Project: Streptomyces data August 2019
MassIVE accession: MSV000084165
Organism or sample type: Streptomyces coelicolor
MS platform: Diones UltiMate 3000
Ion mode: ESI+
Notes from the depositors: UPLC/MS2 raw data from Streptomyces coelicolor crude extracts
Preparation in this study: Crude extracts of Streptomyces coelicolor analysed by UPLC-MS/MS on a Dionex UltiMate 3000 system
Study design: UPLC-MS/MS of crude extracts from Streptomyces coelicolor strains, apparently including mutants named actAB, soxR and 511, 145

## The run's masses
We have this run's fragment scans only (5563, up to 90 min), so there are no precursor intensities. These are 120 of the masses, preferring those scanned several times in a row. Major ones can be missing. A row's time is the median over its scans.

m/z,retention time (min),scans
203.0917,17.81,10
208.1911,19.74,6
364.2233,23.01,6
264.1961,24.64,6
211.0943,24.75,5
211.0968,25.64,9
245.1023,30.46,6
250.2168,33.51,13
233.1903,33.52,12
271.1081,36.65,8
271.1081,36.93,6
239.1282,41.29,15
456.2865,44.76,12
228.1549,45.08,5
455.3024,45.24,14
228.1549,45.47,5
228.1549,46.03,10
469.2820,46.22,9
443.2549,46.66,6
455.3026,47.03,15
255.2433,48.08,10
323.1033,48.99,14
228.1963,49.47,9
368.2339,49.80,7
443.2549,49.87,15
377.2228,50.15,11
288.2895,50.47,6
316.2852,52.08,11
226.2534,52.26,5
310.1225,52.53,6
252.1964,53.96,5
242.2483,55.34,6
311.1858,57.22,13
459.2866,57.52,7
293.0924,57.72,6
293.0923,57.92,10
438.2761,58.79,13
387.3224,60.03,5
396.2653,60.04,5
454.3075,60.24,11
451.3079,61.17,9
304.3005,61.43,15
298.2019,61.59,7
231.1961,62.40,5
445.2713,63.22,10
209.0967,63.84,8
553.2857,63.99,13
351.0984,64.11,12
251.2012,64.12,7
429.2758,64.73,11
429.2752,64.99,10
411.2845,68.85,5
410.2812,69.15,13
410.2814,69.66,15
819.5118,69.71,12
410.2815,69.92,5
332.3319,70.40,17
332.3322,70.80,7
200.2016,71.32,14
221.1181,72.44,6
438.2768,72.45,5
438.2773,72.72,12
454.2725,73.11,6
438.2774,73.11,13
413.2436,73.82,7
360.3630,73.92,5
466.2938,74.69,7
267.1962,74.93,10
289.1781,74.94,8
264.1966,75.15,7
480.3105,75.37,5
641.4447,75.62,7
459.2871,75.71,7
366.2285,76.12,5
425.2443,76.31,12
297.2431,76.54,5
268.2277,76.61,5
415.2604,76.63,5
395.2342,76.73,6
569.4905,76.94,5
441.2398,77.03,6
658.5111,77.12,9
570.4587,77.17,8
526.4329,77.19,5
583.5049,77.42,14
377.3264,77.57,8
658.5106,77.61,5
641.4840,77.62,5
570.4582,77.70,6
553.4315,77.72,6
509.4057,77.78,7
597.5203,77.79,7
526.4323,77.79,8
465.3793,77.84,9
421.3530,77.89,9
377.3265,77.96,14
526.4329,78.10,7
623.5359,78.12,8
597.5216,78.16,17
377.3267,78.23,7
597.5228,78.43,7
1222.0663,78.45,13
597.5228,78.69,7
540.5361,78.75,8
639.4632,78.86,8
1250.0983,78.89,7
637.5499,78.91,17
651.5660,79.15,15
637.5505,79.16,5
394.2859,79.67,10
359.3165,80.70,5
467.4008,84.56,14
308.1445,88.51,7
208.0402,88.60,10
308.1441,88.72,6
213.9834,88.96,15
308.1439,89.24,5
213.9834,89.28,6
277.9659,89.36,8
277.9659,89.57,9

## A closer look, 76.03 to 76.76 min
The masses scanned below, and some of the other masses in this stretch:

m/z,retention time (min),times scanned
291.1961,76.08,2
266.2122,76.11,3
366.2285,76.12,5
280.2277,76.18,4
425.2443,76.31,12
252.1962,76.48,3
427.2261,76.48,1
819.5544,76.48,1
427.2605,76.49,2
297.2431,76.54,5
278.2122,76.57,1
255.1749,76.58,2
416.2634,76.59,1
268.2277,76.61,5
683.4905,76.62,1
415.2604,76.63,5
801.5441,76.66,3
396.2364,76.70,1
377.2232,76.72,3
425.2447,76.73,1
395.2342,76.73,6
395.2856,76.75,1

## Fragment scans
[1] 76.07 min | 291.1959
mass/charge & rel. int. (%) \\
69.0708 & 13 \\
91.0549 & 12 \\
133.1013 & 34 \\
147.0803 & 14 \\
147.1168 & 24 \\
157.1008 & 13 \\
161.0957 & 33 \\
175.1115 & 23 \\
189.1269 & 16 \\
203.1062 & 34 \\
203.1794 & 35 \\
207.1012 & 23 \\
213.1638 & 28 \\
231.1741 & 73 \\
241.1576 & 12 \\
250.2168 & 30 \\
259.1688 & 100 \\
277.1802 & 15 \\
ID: Best ion formula, uncertain: C18H27O3+.
Peak assignments:
  69.0708 = C5H9+
  91.0549 = C7H7+
  133.1013 = C10H13+
  147.0803 = C10H11O+
  147.1168 = C11H15+
  157.1008 = C12H13+
  161.0957 = C11H13O+
  175.1115 = C12H15O+
  189.1269 = C13H17O+
  203.1062 = C13H15O2+
  203.1794 = C15H23+
  207.1012 = C12H15O3+
  213.1638 = C16H21+
  231.1741 = C16H23O+
  259.1688 = C17H23O2+
  277.1802 = C17H25O3+

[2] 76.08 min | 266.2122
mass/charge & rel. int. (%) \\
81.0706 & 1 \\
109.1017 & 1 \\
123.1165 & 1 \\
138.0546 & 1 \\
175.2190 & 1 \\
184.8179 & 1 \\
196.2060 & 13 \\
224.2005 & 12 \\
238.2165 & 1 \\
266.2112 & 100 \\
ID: The ion is C16H28NO2+.
Peak assignments:
  81.0706 = C6H9+
  109.1017 = C8H13+
  123.1165 = C9H15+
  138.0546 = C7H8NO2+
  196.2060 = C13H26N+
  224.2005 = C14H26NO+
  238.2165 = C15H28NO+
  266.2112 = C16H28NO2+ precursor

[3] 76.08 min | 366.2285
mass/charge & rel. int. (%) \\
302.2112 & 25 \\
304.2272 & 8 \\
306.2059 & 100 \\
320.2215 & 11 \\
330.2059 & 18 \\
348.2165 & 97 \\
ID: Likely formula C20H31NO5 ([M+H]+, ion C20H32NO5+).
Peak assignments:
  302.2112 = C19H28NO2+
  304.2272 = C19H30NO2+
  306.2059 = C18H28NO3+
  320.2215 = C19H30NO3+
  330.2059 = C20H28NO3+
  348.2165 = C20H30NO4+

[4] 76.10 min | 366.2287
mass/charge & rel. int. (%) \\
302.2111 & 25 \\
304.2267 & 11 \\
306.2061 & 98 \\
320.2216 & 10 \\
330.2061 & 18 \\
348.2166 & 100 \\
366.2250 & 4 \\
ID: Likely formula C20H31NO5 ([M+H]+, ion C20H32NO5+).
Peak assignments:
  302.2111 = C19H28NO2+
  304.2267 = C19H30NO2+
  306.2061 = C18H28NO3+
  320.2216 = C19H30NO3+
  330.2061 = C20H28NO3+
  348.2166 = C20H30NO4+
  366.2250 = C20H32NO5+ precursor

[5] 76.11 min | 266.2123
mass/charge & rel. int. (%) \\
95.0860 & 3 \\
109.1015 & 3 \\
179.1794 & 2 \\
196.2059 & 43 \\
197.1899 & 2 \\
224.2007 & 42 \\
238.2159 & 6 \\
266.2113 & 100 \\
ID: The ion is C16H28NO2+.
Peak assignments:
  95.0860 = C7H11+
  109.1015 = C8H13+
  179.1794 = C13H23+
  196.2059 = C13H26N+
  197.1899 = C13H25O+
  224.2007 = C14H26NO+
  238.2159 = C15H28NO+
  266.2113 = C16H28NO2+ precursor

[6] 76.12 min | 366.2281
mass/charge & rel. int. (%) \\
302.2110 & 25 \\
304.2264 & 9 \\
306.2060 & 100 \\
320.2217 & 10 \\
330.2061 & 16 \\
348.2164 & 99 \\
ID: Likely formula C20H31NO5 ([M+H]+, ion C20H32NO5+).
Peak assignments:
  302.2110 = C19H28NO2+
  304.2264 = C19H30NO2+
  306.2060 = C18H28NO3+
  320.2217 = C19H30NO3+
  330.2061 = C20H28NO3+
  348.2164 = C20H30NO4+

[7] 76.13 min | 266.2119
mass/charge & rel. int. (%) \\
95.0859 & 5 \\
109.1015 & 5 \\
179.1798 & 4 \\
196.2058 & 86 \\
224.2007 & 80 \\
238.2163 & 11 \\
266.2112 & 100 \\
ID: The ion is C16H28NO2+.
Peak assignments:
  95.0859 = C7H11+
  109.1015 = C8H13+
  179.1798 = C13H23+
  196.2058 = C13H26N+
  224.2007 = C14H26NO+
  238.2163 = C15H28NO+
  266.2112 = C16H28NO2+ precursor

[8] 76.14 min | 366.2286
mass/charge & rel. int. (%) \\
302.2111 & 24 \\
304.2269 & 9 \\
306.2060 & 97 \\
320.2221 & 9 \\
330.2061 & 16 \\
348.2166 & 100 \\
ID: Likely formula C20H31NO5 ([M+H]+, ion C20H32NO5+).
Peak assignments:
  302.2111 = C19H28NO2+
  304.2269 = C19H30NO2+
  306.2060 = C18H28NO3+
  320.2221 = C19H30NO3+
  330.2061 = C20H28NO3+
  348.2166 = C20H30NO4+

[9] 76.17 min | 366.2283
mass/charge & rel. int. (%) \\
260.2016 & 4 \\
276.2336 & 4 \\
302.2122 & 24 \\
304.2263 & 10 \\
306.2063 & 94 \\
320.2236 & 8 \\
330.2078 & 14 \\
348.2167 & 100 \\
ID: Likely formula C20H31NO5 ([M+H]+, ion C20H32NO5+).
Peak assignments:
  260.2016 = C17H26NO+
  276.2336 = C18H30NO+
  302.2122 = C19H28NO2+
  304.2263 = C19H30NO2+
  306.2063 = C18H28NO3+
  320.2236 = C19H30NO3+
  330.2078 = C20H28NO3+
  348.2167 = C20H30NO4+

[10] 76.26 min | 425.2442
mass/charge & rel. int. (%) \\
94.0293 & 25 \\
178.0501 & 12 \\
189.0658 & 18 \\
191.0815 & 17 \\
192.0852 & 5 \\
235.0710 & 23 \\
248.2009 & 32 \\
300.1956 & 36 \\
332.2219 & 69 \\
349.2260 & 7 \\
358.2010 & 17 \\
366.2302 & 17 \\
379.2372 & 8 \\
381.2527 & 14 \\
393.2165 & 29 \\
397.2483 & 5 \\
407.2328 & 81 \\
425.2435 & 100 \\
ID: The ion is C25H33N2O4+.
Peak assignments:
  94.0293 = C5H4NO+
  178.0501 = C9H8NO3+
  189.0658 = C10H9N2O2+
  191.0815 = C10H11N2O2+
  235.0710 = C11H11N2O4+
  248.2009 = C16H26NO+
  300.1956 = C19H26NO2+
  332.2219 = C20H30NO3+
  358.2010 = C21H28NO4+
  366.2302 = C23H30N2O2+•
  379.2372 = C24H31N2O2+
  381.2527 = C24H33N2O2+
  393.2165 = C24H29N2O3+
  397.2483 = C24H33N2O3+
  407.2328 = C25H31N2O3+
  425.2435 = C25H33N2O4+ precursor

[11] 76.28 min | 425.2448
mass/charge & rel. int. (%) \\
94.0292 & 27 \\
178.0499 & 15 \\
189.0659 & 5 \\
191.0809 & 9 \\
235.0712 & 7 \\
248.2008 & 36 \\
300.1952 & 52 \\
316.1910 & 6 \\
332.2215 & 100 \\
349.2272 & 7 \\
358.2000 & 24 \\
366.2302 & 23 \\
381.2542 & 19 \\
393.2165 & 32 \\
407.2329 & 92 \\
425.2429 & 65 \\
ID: The ion is C25H33N2O4+.
Peak assignments:
  94.0292 = C5H4NO+
  178.0499 = C9H8NO3+
  189.0659 = C10H9N2O2+
  191.0809 = C10H11N2O2+
  235.0712 = C11H11N2O4+
  248.2008 = C16H26NO+
  300.1952 = C19H26NO2+
  316.1910 = C19H26NO3+
  332.2215 = C20H30NO3+
  349.2272 = C23H29N2O+
  366.2302 = C23H30N2O2+•
  381.2542 = C24H33N2O2+
  393.2165 = C24H29N2O3+
  407.2329 = C25H31N2O3+
  425.2429 = C25H33N2O4+ precursor

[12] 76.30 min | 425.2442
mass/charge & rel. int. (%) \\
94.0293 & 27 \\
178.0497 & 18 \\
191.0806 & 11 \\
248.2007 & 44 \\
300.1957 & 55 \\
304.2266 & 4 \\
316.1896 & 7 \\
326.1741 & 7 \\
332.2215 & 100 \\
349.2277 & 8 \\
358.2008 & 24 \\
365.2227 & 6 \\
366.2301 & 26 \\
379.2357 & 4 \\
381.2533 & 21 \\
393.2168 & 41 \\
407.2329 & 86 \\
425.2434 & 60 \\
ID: The ion is C25H33N2O4+.
Peak assignments:
  94.0293 = C5H4NO+
  178.0497 = C9H8NO3+
  248.2007 = C16H26NO+
  300.1957 = C19H26NO2+
  304.2266 = C19H30NO2+
  326.1741 = C20H24NO3+
  332.2215 = C20H30NO3+
  349.2277 = C23H29N2O+
  358.2008 = C21H28NO4+
  365.2227 = C23H29N2O2+
  366.2301 = C23H30N2O2+•
  381.2533 = C24H33N2O2+
  393.2168 = C24H29N2O3+
  407.2329 = C25H31N2O3+
  425.2434 = C25H33N2O4+ precursor

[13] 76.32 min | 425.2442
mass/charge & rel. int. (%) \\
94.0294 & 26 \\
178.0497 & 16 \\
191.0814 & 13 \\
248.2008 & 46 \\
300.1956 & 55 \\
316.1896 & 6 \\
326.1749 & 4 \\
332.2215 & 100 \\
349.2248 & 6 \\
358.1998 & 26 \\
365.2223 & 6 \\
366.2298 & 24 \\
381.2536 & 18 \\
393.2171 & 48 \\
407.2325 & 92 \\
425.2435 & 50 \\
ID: The ion is C25H33N2O4+.
Peak assignments:
  94.0294 = C5H4NO+
  178.0497 = C9H8NO3+
  191.0814 = C10H11N2O2+
  248.2008 = C16H26NO+
  300.1956 = C19H26NO2+
  326.1749 = C20H24NO3+
  332.2215 = C20H30NO3+
  365.2223 = C23H29N2O2+
  366.2298 = C23H30N2O2+•
  381.2536 = C24H33N2O2+
  393.2171 = C24H29N2O3+
  407.2325 = C25H31N2O3+
  425.2435 = C25H33N2O4+ precursor

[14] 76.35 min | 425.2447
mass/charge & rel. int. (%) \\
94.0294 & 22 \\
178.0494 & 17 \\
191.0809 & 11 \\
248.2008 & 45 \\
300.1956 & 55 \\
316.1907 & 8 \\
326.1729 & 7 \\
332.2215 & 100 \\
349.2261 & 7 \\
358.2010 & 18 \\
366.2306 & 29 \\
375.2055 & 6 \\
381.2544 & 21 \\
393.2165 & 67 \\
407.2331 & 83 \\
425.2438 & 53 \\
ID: The ion is C25H33N2O4+.
Peak assignments:
  94.0294 = C5H4NO+
  178.0494 = C9H8NO3+
  191.0809 = C10H11N2O2+
  248.2008 = C16H26NO+
  300.1956 = C19H26NO2+
  316.1907 = C19H26NO3+
  332.2215 = C20H30NO3+
  358.2010 = C21H28NO4+
  366.2306 = C23H30N2O2+•
  375.2055 = C24H27N2O2+
  381.2544 = C24H33N2O2+
  393.2165 = C24H29N2O3+
  407.2331 = C25H31N2O3+
  425.2438 = C25H33N2O4+ precursor

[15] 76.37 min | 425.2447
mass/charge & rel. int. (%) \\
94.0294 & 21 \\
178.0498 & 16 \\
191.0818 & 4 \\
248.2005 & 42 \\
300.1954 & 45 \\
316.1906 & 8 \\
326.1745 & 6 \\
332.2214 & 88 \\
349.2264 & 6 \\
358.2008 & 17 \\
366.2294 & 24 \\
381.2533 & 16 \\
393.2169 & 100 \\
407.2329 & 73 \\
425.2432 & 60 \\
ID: The ion is C25H33N2O4+.
Peak assignments:
  94.0294 = C5H4NO+
  178.0498 = C9H8NO3+
  191.0818 = C10H11N2O2+
  248.2005 = C16H26NO+
  300.1954 = C19H26NO2+
  316.1906 = C19H26NO3+
  326.1745 = C20H24NO3+
  332.2214 = C20H30NO3+
  349.2264 = C23H29N2O+
  358.2008 = C21H28NO4+
  366.2294 = C23H30N2O2+•
  381.2533 = C24H33N2O2+
  393.2169 = C24H29N2O3+
  407.2329 = C25H31N2O3+
  425.2432 = C25H33N2O4+ precursor

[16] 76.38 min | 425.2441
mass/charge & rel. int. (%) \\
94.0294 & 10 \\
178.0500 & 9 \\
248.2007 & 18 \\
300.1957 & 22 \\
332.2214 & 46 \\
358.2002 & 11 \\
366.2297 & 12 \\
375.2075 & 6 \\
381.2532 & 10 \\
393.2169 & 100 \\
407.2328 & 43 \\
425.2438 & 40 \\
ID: The ion is C25H33N2O4+.
Peak assignments:
  94.0294 = C5H4NO+
  178.0500 = C9H8NO3+
  248.2007 = C16H26NO+
  300.1957 = C19H26NO2+
  332.2214 = C20H30NO3+
  358.2002 = C21H28NO4+
  366.2297 = C23H30N2O2+•
  375.2075 = C24H27N2O2+
  381.2532 = C24H33N2O2+
  393.2169 = C24H29N2O3+
  407.2328 = C25H31N2O3+
  425.2438 = C25H33N2O4+ precursor

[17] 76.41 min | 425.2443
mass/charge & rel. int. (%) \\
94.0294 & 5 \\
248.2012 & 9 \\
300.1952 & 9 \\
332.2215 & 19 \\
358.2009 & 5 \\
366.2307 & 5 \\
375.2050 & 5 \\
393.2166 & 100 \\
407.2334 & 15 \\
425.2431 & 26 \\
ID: The ion is C25H33N2O4+.
Peak assignments:
  94.0294 = C5H4NO+
  248.2012 = C16H26NO+
  300.1952 = C19H26NO2+
  332.2215 = C20H30NO3+
  358.2009 = C21H28NO4+
  393.2166 = C24H29N2O3+
  407.2334 = C25H31N2O3+
  425.2431 = C25H33N2O4+ precursor

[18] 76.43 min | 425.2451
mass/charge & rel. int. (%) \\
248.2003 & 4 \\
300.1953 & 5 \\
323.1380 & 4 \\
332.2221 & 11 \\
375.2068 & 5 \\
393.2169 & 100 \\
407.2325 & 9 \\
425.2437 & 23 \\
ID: The ion is C25H33N2O4+.
Peak assignments:
  248.2003 = C16H26NO+
  300.1953 = C19H26NO2+
  323.1380 = C19H19N2O3+
  332.2221 = C20H30NO3+
  375.2068 = C24H27N2O2+
  393.2169 = C24H29N2O3+
  407.2325 = C25H31N2O3+
  425.2437 = C25H33N2O4+ precursor

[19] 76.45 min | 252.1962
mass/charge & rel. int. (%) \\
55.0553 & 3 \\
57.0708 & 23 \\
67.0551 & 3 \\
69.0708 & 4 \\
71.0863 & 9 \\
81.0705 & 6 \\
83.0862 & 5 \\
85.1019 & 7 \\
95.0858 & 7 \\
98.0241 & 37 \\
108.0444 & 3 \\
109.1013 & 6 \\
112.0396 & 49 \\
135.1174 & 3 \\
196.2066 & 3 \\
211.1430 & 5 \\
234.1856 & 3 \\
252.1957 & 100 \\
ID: The ion is C15H26NO2+.
Peak assignments:
  55.0553 = C4H7+
  57.0708 = C4H9+
  67.0551 = C5H7+
  69.0708 = C5H9+
  71.0863 = C5H11+
  81.0705 = C6H9+
  83.0862 = C6H11+
  85.1019 = C6H13+
  95.0858 = C7H11+
  98.0241 = C4H4NO2+
  108.0444 = C6H6NO+
  109.1013 = C8H13+
  112.0396 = C5H6NO2+
  135.1174 = C10H15+
  196.2066 = C13H26N+
  234.1856 = C15H24NO+
  252.1957 = C15H26NO2+ precursor

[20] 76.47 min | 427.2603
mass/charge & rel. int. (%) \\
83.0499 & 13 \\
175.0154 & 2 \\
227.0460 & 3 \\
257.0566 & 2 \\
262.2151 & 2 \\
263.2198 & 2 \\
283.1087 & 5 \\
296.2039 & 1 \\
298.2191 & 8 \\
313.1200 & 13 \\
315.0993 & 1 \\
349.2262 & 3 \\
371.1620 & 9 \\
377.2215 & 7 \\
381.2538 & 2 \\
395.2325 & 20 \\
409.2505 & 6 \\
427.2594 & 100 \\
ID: Ion C25H35N2O4+; neutral C25H34N2O4, RDBE 10; structure open.
Peak assignments:
  83.0499 = C5H7O+
  227.0460 = C12H7N2O3+
  257.0566 = C13H9N2O4+
  283.1087 = C16H15N2O3+
  313.1200 = C17H17N2O4+
  349.2262 = C20H31NO4+•
  377.2215 = C24H29N2O2+
  381.2538 = C24H33N2O2+
  395.2325 = C24H31N2O3+
  409.2505 = C25H33N2O3+
  427.2594 = C25H35N2O4+ precursor

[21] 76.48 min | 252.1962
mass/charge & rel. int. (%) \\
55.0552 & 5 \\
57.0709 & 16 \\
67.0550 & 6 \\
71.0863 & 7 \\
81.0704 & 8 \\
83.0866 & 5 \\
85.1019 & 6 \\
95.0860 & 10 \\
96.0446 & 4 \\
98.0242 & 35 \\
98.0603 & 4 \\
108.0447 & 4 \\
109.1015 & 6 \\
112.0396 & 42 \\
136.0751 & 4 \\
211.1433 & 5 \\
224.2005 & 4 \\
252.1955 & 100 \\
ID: The ion is C15H26NO2+.
Peak assignments:
  55.0552 = C4H7+
  57.0709 = C4H9+
  67.0550 = C5H7+
  71.0863 = C5H11+
  81.0704 = C6H9+
  83.0866 = C6H11+
  85.1019 = C6H13+
  95.0860 = C7H11+
  96.0446 = C5H6NO+
  98.0242 = C4H4NO2+
  98.0603 = C5H8NO+
  108.0447 = C6H6NO+
  109.1015 = C8H13+
  112.0396 = C5H6NO2+
  136.0751 = C8H10NO+
  224.2005 = C14H26NO+
  252.1955 = C15H26NO2+ precursor

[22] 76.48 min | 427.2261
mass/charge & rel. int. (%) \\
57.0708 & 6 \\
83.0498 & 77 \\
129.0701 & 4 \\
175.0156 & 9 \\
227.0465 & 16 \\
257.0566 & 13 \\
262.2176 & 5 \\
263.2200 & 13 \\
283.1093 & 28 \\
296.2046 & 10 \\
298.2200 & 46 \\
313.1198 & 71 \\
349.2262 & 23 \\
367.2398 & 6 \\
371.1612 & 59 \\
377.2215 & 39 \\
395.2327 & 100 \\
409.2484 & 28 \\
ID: Best ion formula, uncertain: C22H36O6P+.
Peak assignments:
  57.0708 = C4H9+
  83.0498 = C5H7O+
  129.0701 = C10H9+
  175.0156 = C6H8O4P+
  227.0465 = C10H12O4P+
  257.0566 = C11H14O5P+
  283.1093 = C14H20O4P+
  313.1198 = C15H22O5P+
  371.1612 = C18H28O6P+

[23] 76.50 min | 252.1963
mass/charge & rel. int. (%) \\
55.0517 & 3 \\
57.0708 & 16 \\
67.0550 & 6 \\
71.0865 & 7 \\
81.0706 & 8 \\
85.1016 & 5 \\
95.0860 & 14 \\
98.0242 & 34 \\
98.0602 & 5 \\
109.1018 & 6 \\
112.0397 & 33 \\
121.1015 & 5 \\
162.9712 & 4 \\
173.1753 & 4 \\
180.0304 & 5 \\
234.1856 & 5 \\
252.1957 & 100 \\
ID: The ion is C15H26NO2+.
Peak assignments:
  57.0708 = C4H9+
  67.0550 = C5H7+
  71.0865 = C5H11+
  81.0706 = C6H9+
  85.1016 = C6H13+
  95.0860 = C7H11+
  98.0242 = C4H4NO2+
  98.0602 = C5H8NO+
  109.1018 = C8H13+
  112.0397 = C5H6NO2+
  121.1015 = C9H13+
  234.1856 = C15H24NO+
  252.1957 = C15H26NO2+ precursor

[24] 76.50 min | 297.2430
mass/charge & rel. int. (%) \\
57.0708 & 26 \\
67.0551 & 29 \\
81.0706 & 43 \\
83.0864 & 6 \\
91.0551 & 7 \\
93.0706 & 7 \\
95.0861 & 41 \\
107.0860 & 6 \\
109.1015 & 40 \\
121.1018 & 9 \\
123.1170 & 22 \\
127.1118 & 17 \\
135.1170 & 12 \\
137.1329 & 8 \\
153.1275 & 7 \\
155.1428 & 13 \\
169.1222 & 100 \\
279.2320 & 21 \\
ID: The ion is C18H33O3+.
Peak assignments:
  57.0708 = C4H9+
  67.0551 = C5H7+
  81.0706 = C6H9+
  83.0864 = C6H11+
  91.0551 = C7H7+
  93.0706 = C7H9+
  95.0861 = C7H11+
  107.0860 = C8H11+
  109.1015 = C8H13+
  121.1018 = C9H13+
  123.1170 = C9H15+
  127.1118 = C8H15O+
  135.1170 = C10H15+
  137.1329 = C10H17+
  153.1275 = C10H17O+
  155.1428 = C10H19O+
  169.1222 = C10H17O2+
  279.2320 = C18H31O2+

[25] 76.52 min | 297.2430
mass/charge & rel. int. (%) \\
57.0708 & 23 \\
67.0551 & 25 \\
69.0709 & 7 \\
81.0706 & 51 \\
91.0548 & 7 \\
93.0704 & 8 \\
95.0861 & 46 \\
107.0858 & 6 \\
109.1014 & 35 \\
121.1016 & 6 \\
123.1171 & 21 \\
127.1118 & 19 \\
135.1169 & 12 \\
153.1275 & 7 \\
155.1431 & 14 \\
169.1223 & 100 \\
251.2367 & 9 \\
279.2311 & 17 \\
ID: The ion is C18H33O3+.
Peak assignments:
  57.0708 = C4H9+
  67.0551 = C5H7+
  69.0709 = C5H9+
  81.0706 = C6H9+
  91.0548 = C7H7+
  93.0704 = C7H9+
  95.0861 = C7H11+
  107.0858 = C8H11+
  109.1014 = C8H13+
  121.1016 = C9H13+
  123.1171 = C9H15+
  127.1118 = C8H15O+
  135.1169 = C10H15+
  153.1275 = C10H17O+
  155.1431 = C10H19O+
  169.1223 = C10H17O2+
  251.2367 = C17H31O+
  279.2311 = C18H31O2+

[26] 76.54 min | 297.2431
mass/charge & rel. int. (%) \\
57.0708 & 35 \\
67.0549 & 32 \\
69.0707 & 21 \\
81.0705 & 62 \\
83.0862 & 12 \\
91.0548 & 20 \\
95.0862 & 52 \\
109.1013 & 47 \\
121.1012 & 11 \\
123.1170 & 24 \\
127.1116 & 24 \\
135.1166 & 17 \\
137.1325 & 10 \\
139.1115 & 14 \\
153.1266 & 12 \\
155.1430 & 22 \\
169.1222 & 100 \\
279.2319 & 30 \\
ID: The ion is C18H33O3+.
Peak assignments:
  57.0708 = C4H9+
  67.0549 = C5H7+
  69.0707 = C5H9+
  81.0705 = C6H9+
  83.0862 = C6H11+
  91.0548 = C7H7+
  95.0862 = C7H11+
  109.1013 = C8H13+
  121.1012 = C9H13+
  123.1170 = C9H15+
  127.1116 = C8H15O+
  135.1166 = C10H15+
  137.1325 = C10H17+
  139.1115 = C9H15O+
  155.1430 = C10H19O+
  169.1222 = C10H17O2+
  279.2319 = C18H31O2+

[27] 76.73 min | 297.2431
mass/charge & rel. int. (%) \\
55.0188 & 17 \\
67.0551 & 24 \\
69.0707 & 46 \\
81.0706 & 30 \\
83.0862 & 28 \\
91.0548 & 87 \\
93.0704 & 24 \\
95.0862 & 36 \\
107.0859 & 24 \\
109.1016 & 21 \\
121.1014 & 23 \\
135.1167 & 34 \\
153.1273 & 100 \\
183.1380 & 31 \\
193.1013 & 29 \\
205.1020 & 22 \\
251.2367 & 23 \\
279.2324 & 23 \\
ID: Likely the lipid FA 18:2;O (C18H32O3, [M+H]+).
Peak assignments:
  55.0188 = C3H3O+
  67.0551 = C5H7+
  69.0707 = C5H9+
  81.0706 = C6H9+
  83.0862 = C6H11+
  91.0548 = C7H7+
  93.0704 = C7H9+
  95.0862 = C7H11+
  107.0859 = C8H11+
  109.1016 = C8H13+
  121.1014 = C9H13+
  135.1167 = C10H15+
  153.1273 = C10H17O+
  183.1380 = C11H19O2+
  251.2367 = C17H31O+
  279.2324 = C18H31O2+

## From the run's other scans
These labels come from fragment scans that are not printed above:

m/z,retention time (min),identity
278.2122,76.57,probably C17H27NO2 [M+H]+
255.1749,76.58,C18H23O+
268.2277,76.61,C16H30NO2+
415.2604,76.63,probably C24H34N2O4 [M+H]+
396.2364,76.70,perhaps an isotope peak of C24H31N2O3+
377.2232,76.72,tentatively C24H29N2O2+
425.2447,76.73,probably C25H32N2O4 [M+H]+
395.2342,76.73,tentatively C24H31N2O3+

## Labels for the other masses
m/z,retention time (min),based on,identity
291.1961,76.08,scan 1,tentatively C18H27O3+
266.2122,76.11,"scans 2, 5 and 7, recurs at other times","C16H28NO2+ (perhaps background, or a peak's tail)"
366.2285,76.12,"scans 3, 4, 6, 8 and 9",probably C20H31NO5 [M+H]+
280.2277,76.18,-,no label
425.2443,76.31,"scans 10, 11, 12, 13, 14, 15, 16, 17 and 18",C25H33N2O4+
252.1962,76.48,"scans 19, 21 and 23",C15H26NO2+
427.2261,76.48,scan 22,tentatively C22H36O6P+
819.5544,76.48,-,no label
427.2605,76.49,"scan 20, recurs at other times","C25H35N2O4+ (perhaps background, or a peak's tail)"
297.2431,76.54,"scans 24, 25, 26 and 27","likely FA 18:2;O, C18H32O3 [M+H]+"
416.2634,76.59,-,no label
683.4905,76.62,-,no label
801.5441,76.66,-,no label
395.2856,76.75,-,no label